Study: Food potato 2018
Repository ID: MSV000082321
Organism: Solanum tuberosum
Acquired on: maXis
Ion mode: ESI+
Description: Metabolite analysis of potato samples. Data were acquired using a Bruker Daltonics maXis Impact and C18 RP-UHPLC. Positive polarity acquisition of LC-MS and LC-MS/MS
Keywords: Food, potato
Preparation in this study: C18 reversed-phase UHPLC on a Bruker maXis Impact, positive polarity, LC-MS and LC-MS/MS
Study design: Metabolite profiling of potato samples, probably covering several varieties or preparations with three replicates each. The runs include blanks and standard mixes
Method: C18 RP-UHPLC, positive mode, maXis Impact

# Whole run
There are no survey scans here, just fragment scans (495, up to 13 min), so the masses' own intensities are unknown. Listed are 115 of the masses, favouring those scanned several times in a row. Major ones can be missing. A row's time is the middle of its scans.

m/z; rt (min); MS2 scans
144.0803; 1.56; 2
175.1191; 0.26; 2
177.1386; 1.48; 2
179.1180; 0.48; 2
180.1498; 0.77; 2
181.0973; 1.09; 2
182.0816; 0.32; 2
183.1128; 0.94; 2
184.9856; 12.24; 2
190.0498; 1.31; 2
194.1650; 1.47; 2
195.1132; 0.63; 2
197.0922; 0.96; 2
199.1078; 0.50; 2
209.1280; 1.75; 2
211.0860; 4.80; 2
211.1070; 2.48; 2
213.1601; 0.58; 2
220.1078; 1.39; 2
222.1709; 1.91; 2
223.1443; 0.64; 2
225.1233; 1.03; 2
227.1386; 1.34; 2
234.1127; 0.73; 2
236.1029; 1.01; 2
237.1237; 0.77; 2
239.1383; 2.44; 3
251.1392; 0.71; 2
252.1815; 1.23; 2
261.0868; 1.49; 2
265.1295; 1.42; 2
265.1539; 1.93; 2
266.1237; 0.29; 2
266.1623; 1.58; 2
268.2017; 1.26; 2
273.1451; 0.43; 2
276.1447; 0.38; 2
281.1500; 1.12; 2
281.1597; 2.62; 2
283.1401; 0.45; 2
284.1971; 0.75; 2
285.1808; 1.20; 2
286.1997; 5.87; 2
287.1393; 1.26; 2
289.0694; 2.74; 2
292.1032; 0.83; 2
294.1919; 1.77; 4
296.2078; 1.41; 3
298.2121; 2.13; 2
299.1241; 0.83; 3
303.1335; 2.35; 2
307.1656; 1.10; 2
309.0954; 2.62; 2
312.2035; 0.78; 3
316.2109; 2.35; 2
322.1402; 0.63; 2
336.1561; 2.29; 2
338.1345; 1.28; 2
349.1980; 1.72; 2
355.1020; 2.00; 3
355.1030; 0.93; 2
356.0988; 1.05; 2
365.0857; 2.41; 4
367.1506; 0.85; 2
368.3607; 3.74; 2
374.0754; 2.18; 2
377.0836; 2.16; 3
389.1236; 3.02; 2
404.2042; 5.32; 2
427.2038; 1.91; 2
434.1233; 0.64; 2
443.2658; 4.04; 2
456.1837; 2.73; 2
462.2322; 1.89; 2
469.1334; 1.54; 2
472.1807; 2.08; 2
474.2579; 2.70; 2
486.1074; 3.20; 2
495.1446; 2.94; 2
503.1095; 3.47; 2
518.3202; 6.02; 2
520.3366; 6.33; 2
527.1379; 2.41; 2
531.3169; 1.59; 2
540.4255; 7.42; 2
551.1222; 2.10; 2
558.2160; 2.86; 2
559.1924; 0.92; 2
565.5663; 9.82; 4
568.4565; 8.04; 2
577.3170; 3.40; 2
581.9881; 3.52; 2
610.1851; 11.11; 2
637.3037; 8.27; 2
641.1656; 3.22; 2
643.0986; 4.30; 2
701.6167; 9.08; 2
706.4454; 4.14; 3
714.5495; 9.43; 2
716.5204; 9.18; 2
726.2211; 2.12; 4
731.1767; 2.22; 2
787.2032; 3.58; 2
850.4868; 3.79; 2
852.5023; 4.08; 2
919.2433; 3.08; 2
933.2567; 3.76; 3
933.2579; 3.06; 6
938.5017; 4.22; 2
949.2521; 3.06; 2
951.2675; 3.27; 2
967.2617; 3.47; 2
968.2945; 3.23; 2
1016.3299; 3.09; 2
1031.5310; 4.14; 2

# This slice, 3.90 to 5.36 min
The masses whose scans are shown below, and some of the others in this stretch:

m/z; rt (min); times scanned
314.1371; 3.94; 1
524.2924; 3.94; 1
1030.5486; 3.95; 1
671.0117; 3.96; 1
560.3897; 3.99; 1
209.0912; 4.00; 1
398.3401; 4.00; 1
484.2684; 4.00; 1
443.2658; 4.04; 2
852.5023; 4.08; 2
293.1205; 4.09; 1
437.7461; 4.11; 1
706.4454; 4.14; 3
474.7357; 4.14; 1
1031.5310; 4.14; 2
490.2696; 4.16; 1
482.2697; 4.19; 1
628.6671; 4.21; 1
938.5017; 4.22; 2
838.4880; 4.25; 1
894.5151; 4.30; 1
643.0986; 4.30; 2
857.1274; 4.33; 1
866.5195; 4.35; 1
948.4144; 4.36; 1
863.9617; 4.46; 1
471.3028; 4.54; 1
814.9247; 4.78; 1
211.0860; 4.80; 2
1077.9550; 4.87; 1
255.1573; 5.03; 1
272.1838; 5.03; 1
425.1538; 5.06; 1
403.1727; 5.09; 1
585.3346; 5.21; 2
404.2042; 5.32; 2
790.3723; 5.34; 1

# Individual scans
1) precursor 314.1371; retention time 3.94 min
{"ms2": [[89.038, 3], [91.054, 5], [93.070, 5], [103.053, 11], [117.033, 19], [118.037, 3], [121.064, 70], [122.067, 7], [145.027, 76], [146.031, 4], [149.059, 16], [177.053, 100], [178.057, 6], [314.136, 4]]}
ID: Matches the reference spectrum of feruloyltyramine. Formula C18H19NO4, ion [M+H]+, structure COc1cc(C=CC(=O)NCCc2ccc(O)cc2)ccc1O.
Peaks:
  m/z 89.038 C7H5+
  m/z 91.054 C7H7+ benzyl/tropylium
  m/z 93.070 C7H9+
  m/z 103.053 C8H7+
  m/z 117.033 C8H5O+
  m/z 121.064 C8H9O+ (piece *CCc1ccc(O)cc1)
  m/z 145.027 C9H5O2+
  m/z 149.059 C9H9O2+ (piece *C=Cc1ccc(O)c(OC)c1)
  m/z 177.053 C10H9O3+ feruloyl acylium
  m/z 314.136 C18H20NO4+ precursor

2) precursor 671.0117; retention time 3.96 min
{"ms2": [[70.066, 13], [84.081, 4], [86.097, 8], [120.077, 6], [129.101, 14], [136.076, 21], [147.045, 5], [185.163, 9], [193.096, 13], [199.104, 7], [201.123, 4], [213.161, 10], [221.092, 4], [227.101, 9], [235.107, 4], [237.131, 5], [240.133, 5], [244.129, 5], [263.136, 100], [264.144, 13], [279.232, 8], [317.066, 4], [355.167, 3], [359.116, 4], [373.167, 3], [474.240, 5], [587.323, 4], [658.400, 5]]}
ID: Low-mass fragments fit 86.097 C5H12N+, 70.066 C4H8N+.

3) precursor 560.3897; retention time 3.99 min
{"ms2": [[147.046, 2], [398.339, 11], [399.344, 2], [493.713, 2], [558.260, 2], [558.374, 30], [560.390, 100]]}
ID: Best ion formula, uncertain: C33H54NO6+.

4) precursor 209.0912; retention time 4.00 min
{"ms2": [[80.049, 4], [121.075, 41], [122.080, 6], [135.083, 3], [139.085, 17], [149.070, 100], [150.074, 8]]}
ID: Ion C10H13N2O3+, likely [M+H]+ of C10H12N2O3; structure open. Estimated probability 0.87.
Peaks:
  m/z 80.049 C5H6N+
  m/z 121.075 C7H9N2+
  m/z 139.085 C7H11N2O+
  m/z 149.070 C8H9N2O+

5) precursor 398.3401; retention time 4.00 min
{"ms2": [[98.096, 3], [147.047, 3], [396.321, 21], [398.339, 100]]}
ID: The ion is C27H44NO+. This scan alone may not settle the call.

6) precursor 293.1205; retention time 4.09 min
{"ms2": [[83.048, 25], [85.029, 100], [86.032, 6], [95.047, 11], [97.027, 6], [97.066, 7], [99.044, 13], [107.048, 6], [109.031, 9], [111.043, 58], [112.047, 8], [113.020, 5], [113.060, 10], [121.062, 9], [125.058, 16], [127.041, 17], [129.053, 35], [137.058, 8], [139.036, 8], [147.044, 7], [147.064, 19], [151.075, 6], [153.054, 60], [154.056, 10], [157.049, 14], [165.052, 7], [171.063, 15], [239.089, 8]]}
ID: Losses from the precursor: C6H10O4 to 147.064. Low-mass fragments fit 85.029 C4H5O2+.

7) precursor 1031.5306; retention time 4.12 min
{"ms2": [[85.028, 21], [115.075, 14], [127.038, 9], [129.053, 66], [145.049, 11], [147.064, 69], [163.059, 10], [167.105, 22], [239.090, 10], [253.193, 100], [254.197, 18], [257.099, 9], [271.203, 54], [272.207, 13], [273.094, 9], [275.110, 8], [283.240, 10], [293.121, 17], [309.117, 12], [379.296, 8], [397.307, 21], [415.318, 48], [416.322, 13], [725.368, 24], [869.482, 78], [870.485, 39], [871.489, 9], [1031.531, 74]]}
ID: Ion C51H83O21+, likely [M+H-H2O]+ of C51H84O22; structure open. Estimated probability 0.84. Likely class: Steroids and steroid derivatives. This scan alone may not settle the call.
Peaks:
  m/z 85.028 C4H5O2+
  m/z 115.075 C6H11O2+
  m/z 127.038 C6H7O3+
  m/z 129.053 C6H9O3+
  m/z 145.049 C6H9O4+
  m/z 147.064 C6H11O4+
  m/z 163.059 C6H11O5+
  m/z 167.105 C10H15O2+
  m/z 239.090 C12H15O5+
  m/z 253.193 C19H25+
  m/z 257.099 C12H17O6+
  m/z 271.203 C19H27O+
  m/z 273.094 C12H17O7+
  m/z 275.110 C12H19O7+
  m/z 283.240 C21H31+
  m/z 293.121 C12H21O8+
  m/z 309.117 C12H21O9+
  m/z 379.296 C27H39O+
  m/z 397.307 C27H41O2+
  m/z 415.318 C27H43O3+
  m/z 725.368 C37H57O14+
  m/z 869.482 C45H73O16+
  m/z 1031.531 C51H83O21+ precursor
Ranked candidates:
  Protodioscin, CC(CCC1(O)OC2CC3C4CC=C5CC(OC6OC(CO)C(OC7OC(C)C(O)C(O)C7O)C(O)C6OC6OC(C)C(O)C(O)C6O)CCC5(C)C4CCC3(C)C2C1C)COC1OC(CO)C(O)C(O)C1O as [M+H-H2O]+: 25%
  Pseudoprotodioscin, CC1=C(CCC(C)COC2OC(CO)C(O)C(O)C2O)OC2CC3C4CC=C5CC(OC6OC(CO)C(OC7OC(C)C(O)C(O)C7O)C(O)C6OC6OC(C)C(O)C(O)C6O)CCC5(C)C4CCC3(C)C12 as [M+H]+: 7%
  CC1=C(CCC(C)COC2OC(CO)C(O)C(O)C2O)OC2CC3C4CC=C5CC(OC6OC(CO)C(O)C(OC7OC(C)C(O)C(O)C7O)C6OC6OC(C)C(O)C(O)C6O)CCC5(C)C4CCC3(C)C12 as [M+H]+: 7%
  CC(CCC1(O)OC2CC3C4CC=C5CC(OC6OC(CO)C(O)C(OC7OC(C)C(O)C(O)C7O)C6OC6OC(C)C(O)C(O)C6O)CCC5(C)C4CCC3(C)C2C1C)COC1OC(CO)C(O)C(O)C1O as [M+H-H2O]+: 4%
  not listed: 57%

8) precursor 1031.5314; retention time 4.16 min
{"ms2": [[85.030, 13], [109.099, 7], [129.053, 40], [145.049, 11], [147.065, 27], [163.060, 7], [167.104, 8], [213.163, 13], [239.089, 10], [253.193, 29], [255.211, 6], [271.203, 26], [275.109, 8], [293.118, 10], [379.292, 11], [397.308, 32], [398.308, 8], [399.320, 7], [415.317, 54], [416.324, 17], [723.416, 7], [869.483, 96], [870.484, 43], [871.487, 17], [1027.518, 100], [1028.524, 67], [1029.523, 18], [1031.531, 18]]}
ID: Ion C51H83O21+, likely [M+H-H2O]+ of C51H84O22; structure open. Estimated probability 0.84. Likely class: Steroids and steroid derivatives. This scan alone may not settle the call.
Peaks:
  m/z 85.030 C4H5O2+
  m/z 109.099 C8H13+
  m/z 129.053 C6H9O3+
  m/z 145.049 C6H9O4+
  m/z 147.065 C6H11O4+
  m/z 163.060 C6H11O5+
  m/z 167.104 C10H15O2+
  m/z 213.163 C16H21+
  m/z 239.089 C12H15O5+
  m/z 253.193 C19H25+
  m/z 255.211 C19H27+
  m/z 271.203 C19H27O+
  m/z 275.109 C19H15O2+
  m/z 293.118 C19H17O3+
  m/z 397.308 C27H41O2+
  m/z 415.317 C27H43O3+
  m/z 723.416 C35H63O15+
  m/z 869.483 C45H73O16+
  m/z 1031.531 C51H83O21+ precursor
Ranked candidates:
  Protodioscin, CC(CCC1(O)OC2CC3C4CC=C5CC(OC6OC(CO)C(OC7OC(C)C(O)C(O)C7O)C(O)C6OC6OC(C)C(O)C(O)C6O)CCC5(C)C4CCC3(C)C2C1C)COC1OC(CO)C(O)C(O)C1O as [M+H-H2O]+: 25%
  Pseudoprotodioscin, CC1=C(CCC(C)COC2OC(CO)C(O)C(O)C2O)OC2CC3C4CC=C5CC(OC6OC(CO)C(OC7OC(C)C(O)C(O)C7O)C(O)C6OC6OC(C)C(O)C(O)C6O)CCC5(C)C4CCC3(C)C12 as [M+H]+: 7%
  CC1=C(CCC(C)COC2OC(CO)C(O)C(O)C2O)OC2CC3C4CC=C5CC(OC6OC(CO)C(O)C(OC7OC(C)C(O)C(O)C7O)C6OC6OC(C)C(O)C(O)C6O)CCC5(C)C4CCC3(C)C12 as [M+H]+: 7%
  CC(CCC1(O)OC2CC3C4CC=C5CC(OC6OC(CO)C(O)C(OC7OC(C)C(O)C(O)C7O)C6OC6OC(C)C(O)C(O)C6O)CCC5(C)C4CCC3(C)C2C1C)COC1OC(CO)C(O)C(O)C1O as [M+H-H2O]+: 4%
  not listed: 57%

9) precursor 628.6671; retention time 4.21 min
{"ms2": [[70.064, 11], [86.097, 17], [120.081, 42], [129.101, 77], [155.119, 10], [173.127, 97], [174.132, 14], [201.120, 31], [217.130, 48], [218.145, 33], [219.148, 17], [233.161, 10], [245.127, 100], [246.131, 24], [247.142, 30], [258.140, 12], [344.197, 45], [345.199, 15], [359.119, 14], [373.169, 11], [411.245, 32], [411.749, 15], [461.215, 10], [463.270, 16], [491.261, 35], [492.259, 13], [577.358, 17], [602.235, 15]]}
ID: Low-mass fragments fit 86.097 C5H12N+, 70.064 C4H8N+. Often a marker: 86.097 (leucine or isoleucine immonium); isomers are possible.

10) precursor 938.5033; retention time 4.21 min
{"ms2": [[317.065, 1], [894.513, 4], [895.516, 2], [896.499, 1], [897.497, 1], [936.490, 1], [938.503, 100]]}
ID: Losses from the precursor: C2H2O to 896.499, CO2 to 894.513.

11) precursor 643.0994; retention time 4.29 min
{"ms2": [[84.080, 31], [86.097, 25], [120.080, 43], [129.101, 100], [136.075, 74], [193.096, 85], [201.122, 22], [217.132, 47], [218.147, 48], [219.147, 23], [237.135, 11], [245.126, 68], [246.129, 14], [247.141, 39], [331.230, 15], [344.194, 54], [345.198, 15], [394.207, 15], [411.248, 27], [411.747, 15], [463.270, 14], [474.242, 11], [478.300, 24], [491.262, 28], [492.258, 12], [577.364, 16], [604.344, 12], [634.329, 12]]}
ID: Low-mass fragments fit 86.097 C5H12N+, 84.080 C5H10N+. Often a marker: 86.097 (leucine or isoleucine immonium), 84.080 (lysine or pipecolate immonium); isomers are possible.

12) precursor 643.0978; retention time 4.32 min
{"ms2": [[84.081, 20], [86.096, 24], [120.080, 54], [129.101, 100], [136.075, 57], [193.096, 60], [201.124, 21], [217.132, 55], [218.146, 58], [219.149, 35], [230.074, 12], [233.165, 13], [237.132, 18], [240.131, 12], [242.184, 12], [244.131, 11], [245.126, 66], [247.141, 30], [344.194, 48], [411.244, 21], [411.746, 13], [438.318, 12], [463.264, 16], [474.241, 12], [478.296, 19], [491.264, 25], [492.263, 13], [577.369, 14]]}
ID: Low-mass fragments fit 86.096 C5H12N+, 84.081 C5H10N+. Often a marker: 86.096 (leucine or isoleucine immonium), 84.081 (lysine or pipecolate immonium); isomers are possible.

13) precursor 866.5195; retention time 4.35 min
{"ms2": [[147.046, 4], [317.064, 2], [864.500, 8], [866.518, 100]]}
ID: Best ion formula, uncertain: C46H76NO14+. This scan alone may not settle the call.

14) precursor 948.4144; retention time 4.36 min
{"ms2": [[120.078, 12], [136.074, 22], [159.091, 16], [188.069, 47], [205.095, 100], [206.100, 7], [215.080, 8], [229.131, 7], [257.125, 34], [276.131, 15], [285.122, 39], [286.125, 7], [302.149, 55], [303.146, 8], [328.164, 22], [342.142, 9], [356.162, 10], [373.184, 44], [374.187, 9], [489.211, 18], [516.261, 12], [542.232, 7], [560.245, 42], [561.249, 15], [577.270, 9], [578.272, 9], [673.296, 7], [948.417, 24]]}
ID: Best ion formula, uncertain: C49H58N9O11+. Estimated probability 0.72.
Peaks:
  m/z 159.091 C10H11N2+
  m/z 948.417 C49H58N9O11+ precursor

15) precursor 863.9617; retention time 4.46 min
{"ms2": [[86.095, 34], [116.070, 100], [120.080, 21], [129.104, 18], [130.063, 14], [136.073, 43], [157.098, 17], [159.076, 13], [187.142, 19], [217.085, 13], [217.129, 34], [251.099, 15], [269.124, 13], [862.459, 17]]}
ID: Low-mass fragments fit 129.104 C6H13N2O+, 116.070 C5H10NO2+, 86.095 C5H12N+. Often a marker: 86.095 (leucine or isoleucine immonium); isomers are possible.

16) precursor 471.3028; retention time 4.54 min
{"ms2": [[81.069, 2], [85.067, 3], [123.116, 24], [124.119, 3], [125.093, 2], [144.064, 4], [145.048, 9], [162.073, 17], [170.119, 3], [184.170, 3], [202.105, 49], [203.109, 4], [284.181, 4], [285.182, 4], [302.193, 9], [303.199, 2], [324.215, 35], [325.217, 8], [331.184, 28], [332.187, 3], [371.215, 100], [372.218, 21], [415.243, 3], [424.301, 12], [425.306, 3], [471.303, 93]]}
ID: Best ion formula, uncertain: C24H43N2O7+. This scan alone may not settle the call. Estimated probability 0.76.
Peaks:
  m/z 123.116 C9H15+
  m/z 145.048 C6H9O4+
  m/z 202.105 C9H16NO4+
  m/z 302.193 C15H28NO5+
  m/z 324.215 C18H30NO4+
  m/z 331.184 C15H27N2O6+
  m/z 371.215 C18H31N2O6+
  m/z 471.303 C24H43N2O7+ precursor

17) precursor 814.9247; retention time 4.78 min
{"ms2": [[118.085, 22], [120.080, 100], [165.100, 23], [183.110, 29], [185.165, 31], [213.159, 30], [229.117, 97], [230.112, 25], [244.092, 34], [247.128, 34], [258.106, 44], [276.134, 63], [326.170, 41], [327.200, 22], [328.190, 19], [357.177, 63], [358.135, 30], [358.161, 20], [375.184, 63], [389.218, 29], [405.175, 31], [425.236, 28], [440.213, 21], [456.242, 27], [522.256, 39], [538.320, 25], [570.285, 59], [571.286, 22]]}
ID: Low-mass fragments fit 118.085 C5H12NO2+.

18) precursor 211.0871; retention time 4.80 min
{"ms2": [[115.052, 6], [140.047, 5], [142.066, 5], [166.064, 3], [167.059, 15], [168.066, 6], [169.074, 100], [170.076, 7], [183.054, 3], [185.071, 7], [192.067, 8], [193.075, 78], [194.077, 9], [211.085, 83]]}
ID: C13H10N2O, seen as [M+H]+. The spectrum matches 1-acetyl beta carboline, CC(=O)c1nccc2c1[nH]c1ccccc12 (MSI level 2). Isomers are not excluded.
Peaks:
  m/z 166.064 C12H8N+
  m/z 167.059 C11H7N2+
  m/z 169.074 C11H9N2+
  m/z 185.071 C11H9N2O+
  m/z 193.075 C13H9N2+
  m/z 211.085 C13H11N2O+ precursor

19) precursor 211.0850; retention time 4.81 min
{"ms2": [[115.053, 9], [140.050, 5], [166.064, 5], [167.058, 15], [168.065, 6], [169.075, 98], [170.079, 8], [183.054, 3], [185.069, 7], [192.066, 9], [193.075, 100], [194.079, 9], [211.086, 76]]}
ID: Putatively 1-acetyl beta carboline (C13H10N2O, [M+H]+): CC(=O)c1nccc2c1[nH]c1ccccc12 Regioisomers cannot be ruled out by MS2.
Peaks:
  m/z 166.064 C12H8N+
  m/z 167.058 C11H7N2+
  m/z 169.075 C11H9N2+
  m/z 185.069 C11H9N2O+
  m/z 193.075 C13H9N2+
  m/z 211.086 C13H11N2O+ precursor

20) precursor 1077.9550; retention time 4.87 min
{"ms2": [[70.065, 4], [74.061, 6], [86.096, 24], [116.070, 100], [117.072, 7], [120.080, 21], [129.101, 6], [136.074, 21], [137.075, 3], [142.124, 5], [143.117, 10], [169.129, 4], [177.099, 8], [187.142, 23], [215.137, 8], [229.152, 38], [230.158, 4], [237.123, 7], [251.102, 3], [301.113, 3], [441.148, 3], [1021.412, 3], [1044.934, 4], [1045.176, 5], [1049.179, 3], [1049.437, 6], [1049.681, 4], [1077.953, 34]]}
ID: Low-mass fragments fit 116.070 C5H10NO2+, 86.096 C5H12N+, 74.061 C3H8NO+. Often a marker: 86.096 (leucine or isoleucine immonium); isomers are possible.

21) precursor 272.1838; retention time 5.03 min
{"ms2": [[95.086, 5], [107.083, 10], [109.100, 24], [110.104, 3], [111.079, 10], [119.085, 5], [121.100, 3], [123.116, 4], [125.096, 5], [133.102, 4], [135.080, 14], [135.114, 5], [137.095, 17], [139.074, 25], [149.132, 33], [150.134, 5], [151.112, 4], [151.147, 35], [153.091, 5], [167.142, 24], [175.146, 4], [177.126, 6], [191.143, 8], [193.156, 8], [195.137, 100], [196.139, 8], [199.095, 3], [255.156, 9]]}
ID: Ion C14H26NO4+, likely [M+NH4]+ of C14H22O4; structure open. Estimated probability 0.98.
Peaks:
  m/z 95.086 C7H11+
  m/z 109.100 C8H13+
  m/z 111.079 C7H11O+
  m/z 119.085 C9H11+
  m/z 125.096 C8H13O+
  m/z 135.080 C9H11O+
  m/z 137.095 C9H13O+
  m/z 139.074 C8H11O2+
  m/z 149.132 C11H17+
  m/z 151.112 C10H15O+
  m/z 151.147 C11H19+
  m/z 153.091 C9H13O2+
  m/z 167.142 C11H19O+
  m/z 177.126 C12H17O+
  m/z 191.143 C13H19O+
  m/z 193.156 C13H21O+
  m/z 195.137 C12H19O2+
  m/z 255.156 C14H23O4+

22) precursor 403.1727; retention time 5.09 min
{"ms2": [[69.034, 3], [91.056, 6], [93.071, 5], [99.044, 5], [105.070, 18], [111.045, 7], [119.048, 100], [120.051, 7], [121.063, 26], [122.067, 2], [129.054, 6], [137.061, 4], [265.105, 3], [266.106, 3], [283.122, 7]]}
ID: Ion C22H27O7+, likely [M+H]+ of C22H26O7; structure open. Estimated probability 0.96. Likely class: Benzene and substituted derivatives.
Peaks:
  m/z 91.056 C7H7+
  m/z 93.071 C7H9+
  m/z 99.044 C5H7O2+
  m/z 105.070 C8H9+
  m/z 111.045 C6H7O2+
  m/z 119.048 C8H7O+
  m/z 121.063 C8H9O+
  m/z 129.054 C6H9O3+
  m/z 137.061 C8H9O2+
Ranked candidates for C22H26O7 [M+H]+:
  Cc1ccc(C2OC3COC(c4ccc(CO)cc4)OC3C(C(O)CO)O2)cc1 (in silico): 6%
  Cc1ccc(C2OCC3OC(c4ccc(CO)cc4)OC(C(O)CO)C3O2)cc1 (in silico): 4%
  Cc1ccc(C(=O)OCC(O)C(O)C(O)C2COC(c3ccc(C)cc3)O2)cc1 (in silico): 4%
  not listed: 86%

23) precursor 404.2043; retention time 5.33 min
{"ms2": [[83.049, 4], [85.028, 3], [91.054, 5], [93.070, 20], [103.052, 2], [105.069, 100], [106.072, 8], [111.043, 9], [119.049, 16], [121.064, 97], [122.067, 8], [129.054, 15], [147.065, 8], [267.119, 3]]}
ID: The ion is C22H30NO6+. Estimated probability 1.00.
Peaks:
  m/z 91.054 C7H7+
  m/z 93.070 C7H9+
  m/z 105.069 C8H9+
  m/z 111.043 C6H7O2+
  m/z 119.049 C8H7O+
  m/z 121.064 C8H9O+
  m/z 129.054 C6H9O3+
  m/z 147.065 C6H11O4+

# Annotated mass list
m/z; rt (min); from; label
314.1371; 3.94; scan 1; putatively feruloyltyramine, C18H19NO4 [M+H]+
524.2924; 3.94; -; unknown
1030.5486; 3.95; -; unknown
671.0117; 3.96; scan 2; unknown
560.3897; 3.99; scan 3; tentatively C33H54NO6+
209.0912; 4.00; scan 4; probably C10H12N2O3 [M+H]+
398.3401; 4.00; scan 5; probably C27H44NO+
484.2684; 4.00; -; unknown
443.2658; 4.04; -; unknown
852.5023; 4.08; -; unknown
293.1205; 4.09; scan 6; unknown
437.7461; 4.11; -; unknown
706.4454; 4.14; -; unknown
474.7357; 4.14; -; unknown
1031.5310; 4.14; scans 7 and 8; probably C51H84O22 [M+H-H2O]+
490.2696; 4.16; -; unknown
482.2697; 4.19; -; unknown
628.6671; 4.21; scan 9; unknown
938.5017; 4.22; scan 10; unknown
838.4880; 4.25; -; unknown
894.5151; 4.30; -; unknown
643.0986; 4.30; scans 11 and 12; unknown
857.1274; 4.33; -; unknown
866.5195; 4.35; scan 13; tentatively C46H76NO14+
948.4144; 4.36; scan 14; tentatively C49H58N9O11+
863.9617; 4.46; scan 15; unknown
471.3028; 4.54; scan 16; tentatively C24H43N2O7+
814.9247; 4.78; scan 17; unknown
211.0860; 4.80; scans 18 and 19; putatively 1-acetyl beta carboline, C13H10N2O [M+H]+
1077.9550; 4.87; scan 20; unknown
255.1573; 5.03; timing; probably [M+H]+ of the molecule that gives 272.1838 (C14H22O4)
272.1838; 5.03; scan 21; probably C14H22O4 [M+NH4]+
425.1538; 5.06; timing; probably [M+Na]+ of the molecule that gives 403.1727 (C22H26O7)
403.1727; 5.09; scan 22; probably C22H26O7 [M+H]+
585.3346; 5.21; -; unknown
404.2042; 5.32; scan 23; C22H30NO6+
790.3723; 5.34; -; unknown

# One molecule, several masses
- At 5.03 min, 2 masses probably come from one molecule, C14H22O4: 272.1838 [M+NH4]+ and 255.1573 [M+H]+.
- At 5.09 min, 2 masses probably come from one molecule, C22H26O7: 403.1727 [M+H]+ and 425.1538 [M+Na]+.